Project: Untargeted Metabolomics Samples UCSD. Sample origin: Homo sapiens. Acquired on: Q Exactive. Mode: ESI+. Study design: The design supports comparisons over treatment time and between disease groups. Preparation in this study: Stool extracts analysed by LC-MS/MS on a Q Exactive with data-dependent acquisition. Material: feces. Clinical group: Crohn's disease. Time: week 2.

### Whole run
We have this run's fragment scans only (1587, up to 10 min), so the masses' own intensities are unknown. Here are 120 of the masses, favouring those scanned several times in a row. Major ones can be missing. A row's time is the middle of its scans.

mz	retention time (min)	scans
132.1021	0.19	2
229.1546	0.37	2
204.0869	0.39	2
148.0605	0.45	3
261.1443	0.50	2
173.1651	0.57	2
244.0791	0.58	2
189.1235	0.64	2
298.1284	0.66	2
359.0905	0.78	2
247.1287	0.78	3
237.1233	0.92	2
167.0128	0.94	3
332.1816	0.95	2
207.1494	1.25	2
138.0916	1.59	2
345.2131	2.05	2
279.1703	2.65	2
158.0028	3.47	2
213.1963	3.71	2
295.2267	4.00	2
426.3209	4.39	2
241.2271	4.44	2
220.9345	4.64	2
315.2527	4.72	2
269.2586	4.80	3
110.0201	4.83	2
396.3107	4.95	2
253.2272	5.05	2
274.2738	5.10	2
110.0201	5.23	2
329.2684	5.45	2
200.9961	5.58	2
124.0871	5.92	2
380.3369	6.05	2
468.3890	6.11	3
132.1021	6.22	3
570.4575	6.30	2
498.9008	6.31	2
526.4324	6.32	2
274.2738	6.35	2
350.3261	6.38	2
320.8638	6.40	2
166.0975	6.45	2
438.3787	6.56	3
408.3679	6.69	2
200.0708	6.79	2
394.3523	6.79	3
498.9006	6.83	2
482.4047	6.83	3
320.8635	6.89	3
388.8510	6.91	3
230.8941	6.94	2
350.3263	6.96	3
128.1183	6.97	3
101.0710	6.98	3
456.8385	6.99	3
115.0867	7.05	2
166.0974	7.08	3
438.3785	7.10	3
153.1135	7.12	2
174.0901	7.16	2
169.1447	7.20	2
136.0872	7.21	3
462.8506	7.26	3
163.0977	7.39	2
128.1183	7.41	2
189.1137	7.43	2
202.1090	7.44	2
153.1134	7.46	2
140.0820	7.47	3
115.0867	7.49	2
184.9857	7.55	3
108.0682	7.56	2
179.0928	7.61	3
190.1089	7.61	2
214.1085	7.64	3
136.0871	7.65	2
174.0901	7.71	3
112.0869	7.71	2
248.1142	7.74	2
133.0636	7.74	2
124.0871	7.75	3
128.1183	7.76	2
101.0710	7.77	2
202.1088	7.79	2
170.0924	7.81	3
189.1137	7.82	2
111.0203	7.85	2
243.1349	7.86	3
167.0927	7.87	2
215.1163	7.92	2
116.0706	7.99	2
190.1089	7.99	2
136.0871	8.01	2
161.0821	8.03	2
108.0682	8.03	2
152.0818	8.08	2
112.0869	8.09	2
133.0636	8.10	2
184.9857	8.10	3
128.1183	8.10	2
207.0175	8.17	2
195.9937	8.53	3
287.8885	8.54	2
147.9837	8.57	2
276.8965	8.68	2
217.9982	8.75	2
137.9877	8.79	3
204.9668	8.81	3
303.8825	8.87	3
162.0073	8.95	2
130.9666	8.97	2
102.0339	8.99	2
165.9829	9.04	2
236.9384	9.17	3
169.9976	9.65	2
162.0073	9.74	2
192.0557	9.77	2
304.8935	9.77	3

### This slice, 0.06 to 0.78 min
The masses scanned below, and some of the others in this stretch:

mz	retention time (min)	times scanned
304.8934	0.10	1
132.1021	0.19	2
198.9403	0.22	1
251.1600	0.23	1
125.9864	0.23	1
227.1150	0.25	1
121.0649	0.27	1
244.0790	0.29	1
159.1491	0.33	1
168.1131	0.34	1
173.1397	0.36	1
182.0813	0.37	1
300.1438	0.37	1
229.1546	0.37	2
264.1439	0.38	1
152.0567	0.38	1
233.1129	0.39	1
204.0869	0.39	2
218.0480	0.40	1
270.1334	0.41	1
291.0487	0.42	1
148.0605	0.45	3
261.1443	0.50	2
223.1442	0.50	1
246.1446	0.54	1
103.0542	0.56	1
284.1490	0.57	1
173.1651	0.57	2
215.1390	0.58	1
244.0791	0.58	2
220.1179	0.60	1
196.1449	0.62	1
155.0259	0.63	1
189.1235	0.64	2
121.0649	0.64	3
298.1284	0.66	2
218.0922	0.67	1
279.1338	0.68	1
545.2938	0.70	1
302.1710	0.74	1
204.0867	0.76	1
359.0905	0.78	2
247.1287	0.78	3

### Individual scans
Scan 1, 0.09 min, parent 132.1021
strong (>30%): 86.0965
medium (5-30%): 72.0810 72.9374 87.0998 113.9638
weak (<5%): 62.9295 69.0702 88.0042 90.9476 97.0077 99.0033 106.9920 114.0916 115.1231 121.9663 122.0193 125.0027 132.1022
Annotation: Ion C6H14NO2+, likely [M+H]+ of C6H13NO2; structure open.
Annotated peaks:
  132.1022 precursor
  86.0965 C5H12N+
  72.0810 C4H10N+
Candidates for C6H13NO2 [M+H]+, with the chance of each:
  Leucine, CC(C)CC(N)C(=O)O (29%)
  Isoleucine, CCC(C)C(N)C(=O)O (12%)
  Norleucine, CCCCC(N)C(=O)O (5%)
  not listed (54%)

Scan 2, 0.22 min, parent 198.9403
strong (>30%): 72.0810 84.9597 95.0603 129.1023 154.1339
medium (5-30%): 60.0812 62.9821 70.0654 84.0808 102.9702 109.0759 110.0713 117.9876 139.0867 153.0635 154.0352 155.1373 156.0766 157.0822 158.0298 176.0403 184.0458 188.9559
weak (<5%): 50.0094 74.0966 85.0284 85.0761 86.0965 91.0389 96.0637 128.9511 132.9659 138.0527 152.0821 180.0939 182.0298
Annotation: No formula scored well. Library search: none.

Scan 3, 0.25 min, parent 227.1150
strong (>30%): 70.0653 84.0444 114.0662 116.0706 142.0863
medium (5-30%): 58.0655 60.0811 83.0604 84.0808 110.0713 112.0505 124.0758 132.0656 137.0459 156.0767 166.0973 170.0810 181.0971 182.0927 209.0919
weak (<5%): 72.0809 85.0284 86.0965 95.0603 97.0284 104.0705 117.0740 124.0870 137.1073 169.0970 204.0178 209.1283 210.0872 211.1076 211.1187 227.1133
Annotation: Small ions: 170.0810 C8H12NO3+, 166.0973 C8H12N3O+, 156.0767 C6H10N3O2+, 142.0863 C7H12NO2+, 137.0459 C5H5N4O+, 132.0656 C5H10NO3+, 124.0758 C7H10NO+, 116.0706 C5H10NO2+, 114.0662 C4H8N3O+, 112.0505 C4H6N3O+, 110.0713 C5H8N3+, 84.0808 C5H10N+, 84.0444 C4H6NO+, 83.0604 C4H7N2+, 70.0653 C4H8N+, 60.0811 C3H10N+, 58.0655 C3H8N+. Possible markers: 110.0713 (histidine immonium), 84.0444 (glutamate or glutamine fragment), 70.0653 (proline immonium). No formula scored well. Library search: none.

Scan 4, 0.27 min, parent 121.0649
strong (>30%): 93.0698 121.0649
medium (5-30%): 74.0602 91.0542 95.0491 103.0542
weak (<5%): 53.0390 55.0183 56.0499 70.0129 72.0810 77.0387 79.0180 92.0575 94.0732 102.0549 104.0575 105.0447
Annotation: The ion is C8H9O+.
Annotated peaks:
  121.0649 precursor
  103.0542 C8H7+
  95.0491 C6H7O+
  93.0698 C7H9+
  91.0542 C7H7+
  79.0180 C5H3O+
  77.0387 C6H5+

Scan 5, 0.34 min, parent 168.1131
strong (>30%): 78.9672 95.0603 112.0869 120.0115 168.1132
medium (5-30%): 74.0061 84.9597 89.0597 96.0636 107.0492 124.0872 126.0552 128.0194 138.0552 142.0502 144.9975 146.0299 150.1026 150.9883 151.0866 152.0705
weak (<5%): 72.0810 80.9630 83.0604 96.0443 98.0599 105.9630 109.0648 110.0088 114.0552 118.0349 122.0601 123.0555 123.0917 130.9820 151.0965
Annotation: Ion C8H14N3O+, likely [M+H]+ of C8H13N3O; structure open.
Annotated peaks:
  168.1132 precursor
  151.0866 C8H11N2O+
  150.1026 C8H12N3+
  124.0872 C6H10N3+
  122.0601 C7H8NO+
  112.0869 C5H10N3+
  109.0648 C7H9O+
  107.0492 C7H7O+
  96.0443 C5H6NO+
  95.0603 C5H7N2+
Candidates for C8H13N3O [M+H]+, with the chance of each:
  N-[2-(1H-imidazol-5-yl)ethyl]propanamide, CCC(=O)NCCc1cnc[nH]1 (in silico) (11%)
  not listed (89%)

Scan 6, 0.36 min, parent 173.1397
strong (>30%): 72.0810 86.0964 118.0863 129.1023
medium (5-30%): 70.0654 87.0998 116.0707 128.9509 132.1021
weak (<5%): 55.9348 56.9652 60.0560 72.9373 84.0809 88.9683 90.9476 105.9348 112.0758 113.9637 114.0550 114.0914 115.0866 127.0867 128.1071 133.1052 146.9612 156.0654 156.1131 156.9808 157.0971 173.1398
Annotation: Ion formula probably C7H17N4O+.
Annotated peaks:
  173.1398 precursor
  129.1023 C6H13N2O+
  86.0964 C5H12N+
  72.0810 C4H10N+
  70.0654 C4H8N+
Candidates for C7H16N4O [M+H]+, with the chance of each:
  Acetylagmatine, CC(=O)NCCCCNC(=N)N (18%)
  not listed (82%)

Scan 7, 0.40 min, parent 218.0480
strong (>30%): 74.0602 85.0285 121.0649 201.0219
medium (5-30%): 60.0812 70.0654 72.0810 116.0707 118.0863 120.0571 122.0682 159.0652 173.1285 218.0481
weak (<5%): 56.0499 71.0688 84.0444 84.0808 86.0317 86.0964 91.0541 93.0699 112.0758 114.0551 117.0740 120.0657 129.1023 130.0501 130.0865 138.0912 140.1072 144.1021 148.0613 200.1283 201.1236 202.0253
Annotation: Tentatively Tyramine O-sulfate, NCCc1ccc(OS(=O)(=O)O)cc1 (C8H11NO4S, [M+H]+).
Annotated peaks:
  218.0481 precursor
  201.0219 C8H9O4S+
  159.0652 C7H11O4+
  121.0649 C8H9O+
  118.0863 C5H12NO2+
  116.0707 C5H10NO2+
  86.0964 C5H12N+
  85.0285 C4H5O2+
  74.0602 C3H8NO+
  72.0810 C4H10N+
  70.0654 C4H8N+
Candidates for C8H11NO4S [M+H]+, with the chance of each:
  Tyramine O-sulfate, NCCc1ccc(OS(=O)(=O)O)cc1 (63%)
  not listed (37%)

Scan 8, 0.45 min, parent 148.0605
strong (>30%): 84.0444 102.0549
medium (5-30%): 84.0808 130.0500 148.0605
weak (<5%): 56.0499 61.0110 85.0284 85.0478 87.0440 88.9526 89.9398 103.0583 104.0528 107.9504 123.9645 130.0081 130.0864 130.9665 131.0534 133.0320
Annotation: [M+H]+ of glutamic acid (C5H9NO4); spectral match. NC(CCC(=O)O)C(=O)O.
Annotated peaks:
  148.0605 precursor
  130.0500 C5H8NO3+
  102.0549 C4H8NO2+
  85.0284 C4H5O2+
  84.0444 C4H6NO+
  56.0499 C3H6N+

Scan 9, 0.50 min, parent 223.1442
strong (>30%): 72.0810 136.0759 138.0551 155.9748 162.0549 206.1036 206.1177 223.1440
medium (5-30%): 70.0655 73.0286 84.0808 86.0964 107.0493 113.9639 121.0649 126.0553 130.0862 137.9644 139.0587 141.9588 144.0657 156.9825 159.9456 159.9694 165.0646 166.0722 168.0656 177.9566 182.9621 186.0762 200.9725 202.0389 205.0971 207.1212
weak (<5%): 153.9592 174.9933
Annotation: The ion is C12H19N2O2+.

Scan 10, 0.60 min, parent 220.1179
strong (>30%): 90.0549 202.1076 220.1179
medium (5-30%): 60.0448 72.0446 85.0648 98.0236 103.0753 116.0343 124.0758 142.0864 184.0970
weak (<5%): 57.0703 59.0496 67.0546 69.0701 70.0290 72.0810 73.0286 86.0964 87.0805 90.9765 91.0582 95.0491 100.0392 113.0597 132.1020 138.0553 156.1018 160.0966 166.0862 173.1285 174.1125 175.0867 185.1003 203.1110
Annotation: [M+H]+ of pantothenic acid (C9H17NO5); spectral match. CC(C)(CO)C(O)C(=O)NCCC(=O)O.
Annotated peaks:
  220.1179 precursor
  202.1076 C9H16NO4+
  184.0970 C9H14NO3+
  174.1125 C8H16NO3+
  166.0862 C9H12NO2+
  160.0966 C7H14NO3+
  156.1018 C8H14NO2+
  142.0864 C7H12NO2+
  124.0758 C7H10NO+
  116.0343 C4H6NO3+
  113.0597 C6H9O2+
  103.0753 C5H11O2+
  100.0392 C4H6NO2+
  98.0236 C4H4NO2+
  95.0491 C6H7O+
  90.0549 C3H8NO2+
  87.0805 C5H11O+
  86.0964 C5H12N+
  85.0648 C5H9O+
  73.0286 C3H5O2+
  72.0446 C3H6NO+
  70.0290 C3H4NO+
  69.0701 C5H9+
  67.0546 C5H7+
  59.0496 C3H7O+
  57.0703 C4H9+

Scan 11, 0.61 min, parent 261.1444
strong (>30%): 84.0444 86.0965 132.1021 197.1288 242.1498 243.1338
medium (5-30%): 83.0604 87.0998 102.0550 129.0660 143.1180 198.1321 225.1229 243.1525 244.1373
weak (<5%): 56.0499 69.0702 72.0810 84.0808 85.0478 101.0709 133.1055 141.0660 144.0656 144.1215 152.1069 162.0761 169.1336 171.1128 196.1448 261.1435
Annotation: Ion C11H21N2O5+, likely [M+H]+ of C11H20N2O5; structure open.
Annotated peaks:
  261.1435 precursor
  243.1338 C11H19N2O4+
  225.1229 C11H17N2O3+
  197.1288 C10H17N2O2+
  162.0761 C6H12NO4+
  143.1180 C7H15N2O+
  132.1021 C6H14NO2+
  129.0660 C5H9N2O2+
  102.0550 C4H8NO2+
  86.0965 C5H12N+
  84.0444 C4H6NO+
  83.0604 C4H7N2+
Candidates for C11H20N2O5 [M+H]+, with the chance of each:
  glutamylisoleucine, CCC(C)C(NC(=O)C(N)CCC(=O)O)C(=O)O (43%)
  Glu-Leu, CC(C)CC(NC(=O)C(N)CCC(=O)O)C(=O)O (3%)
  gamma-Glu-Ile, CCC(C)C(NC(=O)CCC(N)C(=O)O)C(=O)O (3%)
  not listed (51%)

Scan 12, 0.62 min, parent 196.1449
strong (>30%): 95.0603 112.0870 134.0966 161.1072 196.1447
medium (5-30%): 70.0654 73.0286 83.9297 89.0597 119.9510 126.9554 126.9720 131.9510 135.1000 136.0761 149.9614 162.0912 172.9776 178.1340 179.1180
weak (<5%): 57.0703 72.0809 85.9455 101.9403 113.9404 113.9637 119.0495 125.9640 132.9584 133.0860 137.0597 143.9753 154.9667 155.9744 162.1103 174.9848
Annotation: Ion C10H18N3O+, likely [M+H]+ of C10H17N3O; structure open.
Annotated peaks:
  196.1447 precursor
  179.1180 C10H15N2O+
  178.1340 C10H16N3+
  161.1072 C10H13N2+
  136.0761 C8H10NO+
  134.0966 C9H12N+
  112.0870 C5H10N3+
  95.0603 C5H7N2+
  70.0654 C4H8N+
  57.0703 C4H9+
Candidates for C10H17N3O [M+H]+, with the chance of each:
  N-[2-(1H-imidazol-4-yl)ethyl]-3-methylbutanamide, CC(C)CC(=O)NCCc1c[nH]cn1 (10%)
  N-[2-(1H-imidazol-5-yl)ethyl]pentanamide, CCCCC(=O)NCCc1cnc[nH]1 (in silico) (4%)
  not listed (86%)

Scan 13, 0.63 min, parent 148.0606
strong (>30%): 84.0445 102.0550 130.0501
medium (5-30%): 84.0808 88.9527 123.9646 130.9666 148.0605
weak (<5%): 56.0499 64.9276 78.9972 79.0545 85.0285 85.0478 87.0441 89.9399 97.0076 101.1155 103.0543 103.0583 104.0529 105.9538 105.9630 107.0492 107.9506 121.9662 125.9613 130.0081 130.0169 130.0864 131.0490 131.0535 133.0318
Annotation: glutamic acid, NC(CCC(=O)O)C(=O)O; C5H9NO4, [M+H]+. No standard was run.
Annotated peaks:
  148.0605 precursor
  130.0501 C5H8NO3+
  102.0550 C4H8NO2+
  84.0445 C4H6NO+
Candidates for C5H9NO4 [M+H]+, with the chance of each:
  glutamic acid, NC(CCC(=O)O)C(=O)O (92%)
  not listed (8%)

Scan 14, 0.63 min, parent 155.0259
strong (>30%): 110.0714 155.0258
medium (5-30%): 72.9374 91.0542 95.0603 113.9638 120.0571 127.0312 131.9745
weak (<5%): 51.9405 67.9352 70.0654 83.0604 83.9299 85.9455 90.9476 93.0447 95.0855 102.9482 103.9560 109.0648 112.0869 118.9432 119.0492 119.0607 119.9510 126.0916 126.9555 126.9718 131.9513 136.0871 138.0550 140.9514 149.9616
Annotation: Small ions: 95.0603 C5H7N2+, 91.0542 C7H7+. No formula scored well. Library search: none.

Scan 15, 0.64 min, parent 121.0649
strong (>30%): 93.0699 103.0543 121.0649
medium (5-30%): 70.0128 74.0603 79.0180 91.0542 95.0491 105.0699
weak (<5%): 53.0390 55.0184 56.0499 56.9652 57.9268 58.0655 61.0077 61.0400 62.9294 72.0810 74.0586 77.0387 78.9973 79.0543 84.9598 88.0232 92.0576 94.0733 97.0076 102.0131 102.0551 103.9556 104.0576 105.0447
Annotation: The ion is C8H9O+.
Annotated peaks:
  121.0649 precursor
  103.0543 C8H7+
  95.0491 C6H7O+
  93.0699 C7H9+
  91.0542 C7H7+
  79.0180 C5H3O+
  53.0390 C4H5+

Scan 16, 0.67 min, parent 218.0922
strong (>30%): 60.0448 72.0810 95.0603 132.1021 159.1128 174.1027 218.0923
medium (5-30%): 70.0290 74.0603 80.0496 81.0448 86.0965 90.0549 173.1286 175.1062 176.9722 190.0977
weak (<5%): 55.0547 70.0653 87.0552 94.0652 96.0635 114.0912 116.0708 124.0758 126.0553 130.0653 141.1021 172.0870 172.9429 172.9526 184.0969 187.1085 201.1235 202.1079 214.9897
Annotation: Ion formula probably C11H12N3O2+.
Annotated peaks:
  218.0923 precursor
  190.0977 C10H12N3O+
  174.1027 C10H12N3+
  172.0870 C10H10N3+
  95.0603 C5H7N2+
  90.0549 C3H8NO2+
  87.0552 C3H7N2O+
  81.0448 C4H5N2+
  80.0496 C5H6N+
  74.0603 C3H8NO+
  70.0290 C3H4NO+
  60.0448 C2H6NO+

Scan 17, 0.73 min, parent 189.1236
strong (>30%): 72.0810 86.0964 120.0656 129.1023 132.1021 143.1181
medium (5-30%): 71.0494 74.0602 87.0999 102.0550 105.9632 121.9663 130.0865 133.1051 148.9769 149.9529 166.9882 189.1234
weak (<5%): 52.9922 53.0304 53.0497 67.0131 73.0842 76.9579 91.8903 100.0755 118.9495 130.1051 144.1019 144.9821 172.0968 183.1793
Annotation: Ion C8H17N2O3+, likely [M+H]+ of C8H16N2O3; structure open.
Annotated peaks:
  189.1234 precursor
  143.1181 C7H15N2O+
  132.1021 C6H14NO2+
  130.0865 C6H12NO2+
  129.1023 C6H13N2O+
  120.0656 C4H10NO3+
  102.0550 C4H8NO2+
  86.0964 C5H12N+
  74.0602 C3H8NO+
  72.0810 C4H10N+
  71.0494 C4H7O+
Candidates for C8H16N2O3 [M+H]+, with the chance of each:
  Gly-Ile, CCC(C)C(NC(=O)CN)C(=O)O (14%)
  Gly-Leu, CC(C)CC(NC(=O)CN)C(=O)O (7%)
  not listed (79%)

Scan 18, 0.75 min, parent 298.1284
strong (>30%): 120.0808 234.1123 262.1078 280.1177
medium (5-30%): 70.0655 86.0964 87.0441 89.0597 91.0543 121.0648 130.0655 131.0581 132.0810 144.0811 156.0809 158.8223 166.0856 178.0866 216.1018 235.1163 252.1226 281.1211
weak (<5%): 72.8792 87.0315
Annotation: Ion C14H20NO6+, likely [M+H]+ of C14H19NO6; structure open.
Annotated peaks:
  280.1177 C14H18NO5+
  262.1078 C14H16NO4+
  252.1226 C13H18NO4+
  234.1123 C13H16NO3+
  216.1018 C13H14NO2+
  178.0866 C10H12NO2+
  166.0856 C9H12NO2+
  156.0809 C11H10N+
  144.0811 C10H10N+
  132.0810 C9H10N+
  130.0655 C9H8N+
  121.0648 C8H9O+
  120.0808 C8H10N+
  91.0543 C7H7+
  89.0597 C4H9O2+
  87.0441 C4H7O2+
  86.0964 C5H12N+
  70.0655 C4H8N+
Candidates for C14H19NO6 [M+H]+, with the chance of each:
  O=C(O)C(Cc1ccccc1)NCC1(O)OCC(O)C1O (24%)
  O=C(O)C(Cc1ccccc1)NCC(=O)C(O)C(O)CO (19%)
  not listed (57%)

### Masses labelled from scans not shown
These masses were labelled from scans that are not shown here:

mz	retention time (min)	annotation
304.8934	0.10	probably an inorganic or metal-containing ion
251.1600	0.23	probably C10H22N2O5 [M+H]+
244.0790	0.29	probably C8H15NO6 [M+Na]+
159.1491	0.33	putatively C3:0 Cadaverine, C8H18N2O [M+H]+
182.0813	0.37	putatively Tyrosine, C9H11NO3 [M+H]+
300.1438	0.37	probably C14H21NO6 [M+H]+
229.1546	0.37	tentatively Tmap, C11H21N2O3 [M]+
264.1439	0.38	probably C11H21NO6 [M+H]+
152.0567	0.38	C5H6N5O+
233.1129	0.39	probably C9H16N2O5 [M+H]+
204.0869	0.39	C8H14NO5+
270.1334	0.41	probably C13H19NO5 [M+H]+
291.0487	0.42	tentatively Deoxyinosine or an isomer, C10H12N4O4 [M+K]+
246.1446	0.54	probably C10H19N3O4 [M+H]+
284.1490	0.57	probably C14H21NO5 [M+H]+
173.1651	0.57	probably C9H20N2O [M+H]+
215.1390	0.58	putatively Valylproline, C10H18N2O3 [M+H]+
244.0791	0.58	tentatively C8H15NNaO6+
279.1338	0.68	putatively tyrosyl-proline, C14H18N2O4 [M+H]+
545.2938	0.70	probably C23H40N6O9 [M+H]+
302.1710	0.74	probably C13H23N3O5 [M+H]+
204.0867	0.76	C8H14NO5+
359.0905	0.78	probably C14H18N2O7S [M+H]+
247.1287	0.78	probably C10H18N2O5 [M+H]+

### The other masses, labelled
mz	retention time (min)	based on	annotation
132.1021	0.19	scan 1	probably C6H13NO2 [M+H]+
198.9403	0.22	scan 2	unassigned
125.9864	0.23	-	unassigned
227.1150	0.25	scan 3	unassigned
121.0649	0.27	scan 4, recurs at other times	C8H9O+ (perhaps background, or a peak's tail)
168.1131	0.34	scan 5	probably C8H13N3O [M+H]+
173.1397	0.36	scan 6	tentatively C7H17N4O+
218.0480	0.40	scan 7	tentatively Tyramine O-sulfate, C8H11NO4S [M+H]+
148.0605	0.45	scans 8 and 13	putatively glutamic acid, C5H9NO4 [M+H]+
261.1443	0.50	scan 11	probably C11H20N2O5 [M+H]+
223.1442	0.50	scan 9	probably C12H19N2O2+
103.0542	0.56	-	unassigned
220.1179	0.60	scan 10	putatively pantothenic acid, C9H17NO5 [M+H]+
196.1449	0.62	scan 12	probably C10H17N3O [M+H]+
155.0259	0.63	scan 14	unassigned
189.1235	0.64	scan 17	probably C8H16N2O3 [M+H]+
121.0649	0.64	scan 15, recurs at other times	C8H9O+ (perhaps background, or a peak's tail)
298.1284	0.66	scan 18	probably C14H19NO6 [M+H]+
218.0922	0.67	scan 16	tentatively C11H12N3O2+